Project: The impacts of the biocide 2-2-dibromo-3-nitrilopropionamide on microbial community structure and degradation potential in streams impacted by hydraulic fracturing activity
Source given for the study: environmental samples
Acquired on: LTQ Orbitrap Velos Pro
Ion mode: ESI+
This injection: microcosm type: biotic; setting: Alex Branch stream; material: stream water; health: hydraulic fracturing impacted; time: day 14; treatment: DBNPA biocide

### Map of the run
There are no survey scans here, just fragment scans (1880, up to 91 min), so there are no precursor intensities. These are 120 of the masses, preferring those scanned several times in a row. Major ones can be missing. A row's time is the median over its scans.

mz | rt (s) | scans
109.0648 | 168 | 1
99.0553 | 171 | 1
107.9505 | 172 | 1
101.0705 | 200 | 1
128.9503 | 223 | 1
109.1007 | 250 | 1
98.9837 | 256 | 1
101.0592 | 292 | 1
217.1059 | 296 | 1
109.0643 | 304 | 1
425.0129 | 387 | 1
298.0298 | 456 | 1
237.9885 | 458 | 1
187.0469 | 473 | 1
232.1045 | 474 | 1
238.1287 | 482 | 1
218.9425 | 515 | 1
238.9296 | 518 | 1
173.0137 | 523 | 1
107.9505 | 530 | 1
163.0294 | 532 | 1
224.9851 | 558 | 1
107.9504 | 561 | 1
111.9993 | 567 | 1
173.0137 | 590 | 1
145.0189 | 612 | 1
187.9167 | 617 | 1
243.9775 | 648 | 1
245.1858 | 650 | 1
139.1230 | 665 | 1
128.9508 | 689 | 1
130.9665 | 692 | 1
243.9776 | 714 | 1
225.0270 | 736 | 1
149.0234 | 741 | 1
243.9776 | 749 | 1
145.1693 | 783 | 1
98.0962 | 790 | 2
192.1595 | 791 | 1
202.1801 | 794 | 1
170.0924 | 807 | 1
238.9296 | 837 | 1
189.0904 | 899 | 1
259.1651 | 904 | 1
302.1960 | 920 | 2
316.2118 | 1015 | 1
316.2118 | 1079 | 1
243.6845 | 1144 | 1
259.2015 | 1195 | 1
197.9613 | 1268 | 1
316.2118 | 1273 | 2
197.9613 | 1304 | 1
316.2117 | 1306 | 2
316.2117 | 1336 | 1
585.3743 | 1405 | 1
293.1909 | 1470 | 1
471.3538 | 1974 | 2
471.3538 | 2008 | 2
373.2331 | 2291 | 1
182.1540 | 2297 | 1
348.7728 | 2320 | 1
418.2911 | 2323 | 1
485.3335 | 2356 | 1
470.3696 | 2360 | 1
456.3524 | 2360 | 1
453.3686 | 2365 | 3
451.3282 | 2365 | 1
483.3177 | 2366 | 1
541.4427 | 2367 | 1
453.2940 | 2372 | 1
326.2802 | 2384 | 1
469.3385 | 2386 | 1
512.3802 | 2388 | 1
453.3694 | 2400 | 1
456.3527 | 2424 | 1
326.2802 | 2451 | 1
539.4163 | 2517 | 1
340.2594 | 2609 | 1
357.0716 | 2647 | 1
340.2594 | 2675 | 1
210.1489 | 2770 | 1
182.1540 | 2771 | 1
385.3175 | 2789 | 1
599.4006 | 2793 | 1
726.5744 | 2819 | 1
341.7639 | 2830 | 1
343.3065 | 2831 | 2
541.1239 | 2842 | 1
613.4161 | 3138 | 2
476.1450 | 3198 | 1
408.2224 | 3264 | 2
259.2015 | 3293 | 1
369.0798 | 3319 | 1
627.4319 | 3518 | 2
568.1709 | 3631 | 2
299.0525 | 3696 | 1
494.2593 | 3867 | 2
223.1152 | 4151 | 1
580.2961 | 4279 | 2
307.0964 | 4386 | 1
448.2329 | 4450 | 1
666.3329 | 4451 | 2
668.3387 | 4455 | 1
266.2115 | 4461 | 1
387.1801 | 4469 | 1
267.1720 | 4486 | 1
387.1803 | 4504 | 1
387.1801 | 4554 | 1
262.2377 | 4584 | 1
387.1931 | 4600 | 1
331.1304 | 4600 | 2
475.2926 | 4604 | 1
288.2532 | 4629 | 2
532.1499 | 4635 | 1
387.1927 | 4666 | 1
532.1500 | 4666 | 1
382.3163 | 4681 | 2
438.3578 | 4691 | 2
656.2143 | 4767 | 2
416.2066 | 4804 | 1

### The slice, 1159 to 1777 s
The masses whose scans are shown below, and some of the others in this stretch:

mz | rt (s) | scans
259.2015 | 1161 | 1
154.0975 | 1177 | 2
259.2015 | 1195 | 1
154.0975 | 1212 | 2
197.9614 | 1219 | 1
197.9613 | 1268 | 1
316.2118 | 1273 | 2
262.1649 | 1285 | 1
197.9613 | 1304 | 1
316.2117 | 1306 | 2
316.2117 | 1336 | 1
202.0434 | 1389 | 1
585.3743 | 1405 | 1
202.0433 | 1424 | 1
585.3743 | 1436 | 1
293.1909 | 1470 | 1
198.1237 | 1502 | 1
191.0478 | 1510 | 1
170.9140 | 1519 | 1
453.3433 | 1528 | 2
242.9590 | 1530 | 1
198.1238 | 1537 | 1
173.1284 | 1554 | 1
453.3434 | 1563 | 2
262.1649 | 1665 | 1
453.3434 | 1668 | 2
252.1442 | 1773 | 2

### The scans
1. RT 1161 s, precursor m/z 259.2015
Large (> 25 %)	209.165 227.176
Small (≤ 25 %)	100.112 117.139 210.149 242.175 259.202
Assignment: Ion C13H27N2O3+, likely [M+H]+ of C13H26N2O3; structure open. (p = 0.95). Likely class: Fatty Acyls.
Structure candidates for C13H26N2O3 [M+H]+, most likely first: 47% methyl 6-(6-aminohexylamino)-6-oxohexanoate, COC(=O)CCCCC(=O)NCCCCCCN | 9% 7-(6-aminohexylamino)-7-oxoheptanoic acid, NCCCCCCNC(=O)CCCCCC(=O)O | 44% other
Peak formulas, by exact mass: 100.112 = C6H14N+ (C7H13NO3 lost) | 117.139 = C6H17N2+ (C7H10O3 lost) | 209.165 = C12H21N2O+ | 210.149 = C12H20NO2+ | 227.176 = C12H23N2O2+ (CH4O lost) | 242.175 = C13H24NO3+ (NH3 lost) | 259.202 = precursor

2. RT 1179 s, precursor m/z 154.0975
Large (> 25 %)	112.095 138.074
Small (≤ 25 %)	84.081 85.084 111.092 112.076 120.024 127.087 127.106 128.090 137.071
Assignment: Ion formula probably C7H12N3O+. Much of the strong signal is not assigned to this ion.

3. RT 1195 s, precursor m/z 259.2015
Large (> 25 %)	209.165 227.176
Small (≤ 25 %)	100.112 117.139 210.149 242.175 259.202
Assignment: Ion C13H27N2O3+, likely [M+H]+ of C13H26N2O3; structure open. (p = 0.95). Likely class: Fatty Acyls.
Structure candidates for C13H26N2O3 [M+H]+, most likely first: 47% methyl 6-(6-aminohexylamino)-6-oxohexanoate, COC(=O)CCCCC(=O)NCCCCCCN | 9% 7-(6-aminohexylamino)-7-oxoheptanoic acid, NCCCCCCNC(=O)CCCCCC(=O)O | 44% other
Peak formulas, by exact mass: 100.112 = C6H14N+ (C7H13NO3 lost) | 117.139 = C6H17N2+ (C7H10O3 lost) | 209.165 = C12H21N2O+ | 210.149 = C12H20NO2+ | 227.176 = C12H23N2O2+ (CH4O lost) | 242.175 = C13H24NO3+ (NH3 lost) | 259.202 = precursor

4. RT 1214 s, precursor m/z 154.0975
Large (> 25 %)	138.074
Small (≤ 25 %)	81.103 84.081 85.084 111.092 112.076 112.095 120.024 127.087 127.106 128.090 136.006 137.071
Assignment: Ion formula probably C7H12N3O+. Much of the strong signal is not assigned to this ion.

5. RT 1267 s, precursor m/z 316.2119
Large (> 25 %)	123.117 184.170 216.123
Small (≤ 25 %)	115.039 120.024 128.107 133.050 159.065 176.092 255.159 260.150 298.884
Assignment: [M+H]+ of C16H29NO5; a weak lead is COC(=O)CCC(=O)OCCN1C(C)(C)CC(O)CC1(C)C or something close to it. (p = 0.51). Likely class: Fatty Acyls.
Structure candidates for C16H29NO5 [M+H]+, most likely first: 26% COC(=O)CCC(=O)OCCN1C(C)(C)CC(O)CC1(C)C | 12% C=C(CC(=O)OC)OOCCN1C(C)(C)CC(O)CC1(C)C | 4% COC(=O)CCC(=O)OCCN1C(C)(C)CCC(O)C1(C)C | 58% other
Peak formulas, by exact mass: 115.039 = C5H7O3+ | 123.117 = C9H15+ (C7H15NO5 lost) | 128.107 = C7H14NO+ (C9H16O4 lost) | 176.092 = C7H14NO4+ (C9H16O lost) | 184.170 = C11H22NO+ (C5H8O4 lost) | 216.123 = C10H18NO4+ (C6H12O lost) | 255.159 = C14H23O4+ (C2H7NO lost) | 260.150 = C12H22NO5+ (C4H8 lost)

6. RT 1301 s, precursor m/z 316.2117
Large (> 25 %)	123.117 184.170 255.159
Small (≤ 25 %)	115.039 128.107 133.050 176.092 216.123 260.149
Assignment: [M+H]+ of C16H29NO5; a weak lead is COC(=O)CCC(=O)OCCN1C(C)(C)CC(O)CC1(C)C or something close to it. (p = 0.51). Likely class: Fatty Acyls.
Structure candidates for C16H29NO5 [M+H]+, most likely first: 26% COC(=O)CCC(=O)OCCN1C(C)(C)CC(O)CC1(C)C | 12% C=C(CC(=O)OC)OOCCN1C(C)(C)CC(O)CC1(C)C | 4% COC(=O)CCC(=O)OCCN1C(C)(C)CCC(O)C1(C)C | 58% other
Peak formulas, by exact mass: 115.039 = C5H7O3+ | 123.117 = C9H15+ (C7H15NO5 lost) | 128.107 = C7H14NO+ (C9H16O4 lost) | 133.050 = C5H9O4+ (C11H21NO lost) | 184.170 = C11H22NO+ (C5H8O4 lost) | 216.123 = C10H18NO4+ (C6H12O lost) | 255.159 = C14H23O4+ (C2H7NO lost) | 260.149 = C12H22NO5+ (C4H8 lost)

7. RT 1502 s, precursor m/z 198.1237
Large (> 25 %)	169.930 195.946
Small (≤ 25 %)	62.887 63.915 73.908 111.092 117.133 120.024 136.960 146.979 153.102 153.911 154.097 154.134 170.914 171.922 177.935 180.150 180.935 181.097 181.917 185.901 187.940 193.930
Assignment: Ion formula probably C9H16N3O2+. Much of the strong signal is not assigned to this ion.

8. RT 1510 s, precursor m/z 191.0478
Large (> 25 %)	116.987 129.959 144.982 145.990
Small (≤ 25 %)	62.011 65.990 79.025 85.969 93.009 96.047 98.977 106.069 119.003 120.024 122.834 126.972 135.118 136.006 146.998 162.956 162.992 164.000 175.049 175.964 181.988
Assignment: Likely metal adduct ion. (p = 0.59)

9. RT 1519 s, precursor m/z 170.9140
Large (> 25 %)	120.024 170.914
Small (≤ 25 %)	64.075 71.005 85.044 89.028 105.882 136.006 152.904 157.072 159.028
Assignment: Ion formula probably C2H3Cl3NaO+.

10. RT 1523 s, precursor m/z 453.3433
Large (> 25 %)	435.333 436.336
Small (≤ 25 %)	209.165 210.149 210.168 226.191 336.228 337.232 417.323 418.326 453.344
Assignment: The ion is C24H45N4O4+.

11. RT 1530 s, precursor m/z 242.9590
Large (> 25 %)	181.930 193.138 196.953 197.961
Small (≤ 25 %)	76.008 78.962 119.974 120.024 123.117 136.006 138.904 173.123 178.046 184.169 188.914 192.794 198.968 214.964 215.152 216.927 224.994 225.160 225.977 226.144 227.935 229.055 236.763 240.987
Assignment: Probably not a sample metabolite as such: iron adduct ion, FeC7H7O6+. (p = 0.52)

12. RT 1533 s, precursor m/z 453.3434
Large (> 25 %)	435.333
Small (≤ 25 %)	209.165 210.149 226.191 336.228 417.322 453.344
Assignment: [M+H]+ of C24H44N4O4; best candidate, uncertain: O=C1CCCCC(=O)NCCCCCCNC(=O)CCCCC(=O)NCCCCCCN1. (p = 0.64). Likely class: Lactams.
Structure candidates for C24H44N4O4 [M+H]+, most likely first: 64% O=C1CCCCC(=O)NCCCCCCNC(=O)CCCCC(=O)NCCCCCCN1 | 8% O=C1CCCCCNC(=O)CCCCCNC(=O)CCCCCNC(=O)CCCCCN1 | 28% other
Peak formulas, by exact mass: 209.165 = C12H21N2O+ | 226.191 = C12H24N3O+ | 336.228 = C18H30N3O3+ (C6H15NO lost) | 435.333 = C24H43N4O3+ (H2O lost) | 453.344 = precursor

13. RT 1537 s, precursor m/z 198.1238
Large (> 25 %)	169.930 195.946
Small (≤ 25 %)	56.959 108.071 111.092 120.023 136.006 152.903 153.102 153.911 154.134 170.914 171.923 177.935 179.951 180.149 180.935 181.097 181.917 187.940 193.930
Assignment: Ion formula probably C9H16N3O2+. Much of the strong signal is not assigned to this ion.

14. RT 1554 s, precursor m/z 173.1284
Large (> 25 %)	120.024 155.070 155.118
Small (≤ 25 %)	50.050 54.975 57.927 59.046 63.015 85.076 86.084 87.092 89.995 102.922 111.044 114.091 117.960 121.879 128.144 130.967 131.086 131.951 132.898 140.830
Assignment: Ion formula probably C8H17N2O2+. This spectrum alone may not be enough to confirm it. Much of the strong signal is not assigned to this ion.

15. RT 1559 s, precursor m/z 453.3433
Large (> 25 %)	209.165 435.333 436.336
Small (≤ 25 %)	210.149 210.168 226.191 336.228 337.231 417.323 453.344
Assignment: The ion is C24H45N4O4+. (p = 1.00). Likely class: Lactams.
Peak formulas, by exact mass: 209.165 = C12H21N2O+ | 210.149 = C12H20NO2+ | 226.191 = C12H24N3O+ | 336.228 = C18H30N3O3+ (C6H15NO lost) | 435.333 = C24H43N4O3+ (H2O lost) | 453.344 = precursor

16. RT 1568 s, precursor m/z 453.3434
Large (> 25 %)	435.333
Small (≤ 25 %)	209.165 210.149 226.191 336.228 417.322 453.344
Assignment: [M+H]+ of C24H44N4O4; best candidate, uncertain: O=C1CCCCC(=O)NCCCCCCNC(=O)CCCCC(=O)NCCCCCCN1. (p = 0.64). Likely class: Lactams.
Structure candidates for C24H44N4O4 [M+H]+, most likely first: 64% O=C1CCCCC(=O)NCCCCCCNC(=O)CCCCC(=O)NCCCCCCN1 | 8% O=C1CCCCCNC(=O)CCCCCNC(=O)CCCCCNC(=O)CCCCCN1 | 28% other
Peak formulas, by exact mass: 209.165 = C12H21N2O+ | 226.191 = C12H24N3O+ | 336.228 = C18H30N3O3+ (C6H15NO lost) | 435.333 = C24H43N4O3+ (H2O lost) | 453.344 = precursor

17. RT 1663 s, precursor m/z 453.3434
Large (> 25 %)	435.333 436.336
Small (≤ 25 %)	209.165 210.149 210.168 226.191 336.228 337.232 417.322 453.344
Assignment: The ion is C24H45N4O4+. (p = 1.00). Likely class: Lactams.
Peak formulas, by exact mass: 209.165 = C12H21N2O+ | 210.149 = C12H20NO2+ | 226.191 = C12H24N3O+ | 336.228 = C18H30N3O3+ (C6H15NO lost) | 435.333 = C24H43N4O3+ (H2O lost) | 453.344 = precursor

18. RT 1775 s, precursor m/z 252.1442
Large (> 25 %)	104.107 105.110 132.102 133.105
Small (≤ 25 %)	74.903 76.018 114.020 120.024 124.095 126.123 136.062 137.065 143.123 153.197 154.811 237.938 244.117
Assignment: Ion formula probably C10H22NO6+. A better scan would help confirm this. Much of the strong signal is not assigned to this ion.

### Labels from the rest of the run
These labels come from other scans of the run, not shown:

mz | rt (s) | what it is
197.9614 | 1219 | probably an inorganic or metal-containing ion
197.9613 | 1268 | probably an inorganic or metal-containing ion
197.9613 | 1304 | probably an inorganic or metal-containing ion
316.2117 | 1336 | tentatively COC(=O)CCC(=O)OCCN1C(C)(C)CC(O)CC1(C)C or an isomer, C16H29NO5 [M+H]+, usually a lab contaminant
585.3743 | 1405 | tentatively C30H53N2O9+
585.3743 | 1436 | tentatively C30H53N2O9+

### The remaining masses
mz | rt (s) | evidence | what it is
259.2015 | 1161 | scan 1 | probably C13H26N2O3 [M+H]+
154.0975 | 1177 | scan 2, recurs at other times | tentatively C7H12N3O+ (the spectrum may be mixed) (perhaps background, or a peak's tail)
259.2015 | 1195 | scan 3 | probably C13H26N2O3 [M+H]+
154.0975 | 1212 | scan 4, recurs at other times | tentatively C7H12N3O+ (the spectrum may be mixed) (perhaps background, or a peak's tail)
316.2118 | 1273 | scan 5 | tentatively COC(=O)CCC(=O)OCCN1C(C)(C)CC(O)CC1(C)C or an isomer, C16H29NO5 [M+H]+, usually a lab contaminant
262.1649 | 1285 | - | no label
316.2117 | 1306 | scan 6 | tentatively COC(=O)CCC(=O)OCCN1C(C)(C)CC(O)CC1(C)C or an isomer, C16H29NO5 [M+H]+, usually a lab contaminant
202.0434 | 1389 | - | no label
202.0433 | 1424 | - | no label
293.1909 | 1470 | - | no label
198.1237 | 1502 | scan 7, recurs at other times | tentatively C9H16N3O2+ (the spectrum may be mixed) (perhaps background, or a peak's tail)
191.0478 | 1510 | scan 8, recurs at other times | probably a metal adduct ion (perhaps background, or a peak's tail)
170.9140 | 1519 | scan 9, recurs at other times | tentatively C2H3Cl3NaO+ (perhaps background, or a peak's tail)
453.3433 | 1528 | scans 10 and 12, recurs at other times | tentatively O=C1CCCCC(=O)NCCCCCCNC(=O)CCCCC(=O)NCCCCCCN1, C24H44N4O4 [M+H]+, usually a lab contaminant (perhaps background, or a peak's tail)
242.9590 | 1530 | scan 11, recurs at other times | probably an iron adduct ion (perhaps background, or a peak's tail)
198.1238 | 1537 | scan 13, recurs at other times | tentatively C9H16N3O2+ (the spectrum may be mixed) (perhaps background, or a peak's tail)
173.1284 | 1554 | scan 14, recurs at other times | tentatively C8H17N2O2+ (the spectrum may be mixed) (perhaps background, or a peak's tail)
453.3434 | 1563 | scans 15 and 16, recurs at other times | tentatively O=C1CCCCC(=O)NCCCCCCNC(=O)CCCCC(=O)NCCCCCCN1, C24H44N4O4 [M+H]+, usually a lab contaminant (perhaps background, or a peak's tail)
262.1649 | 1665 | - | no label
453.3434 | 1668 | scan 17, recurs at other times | C24H45N4O4+ (perhaps background, or a peak's tail)
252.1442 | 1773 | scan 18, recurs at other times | tentatively C10H22NO6+ (the spectrum may be mixed) (perhaps background, or a peak's tail)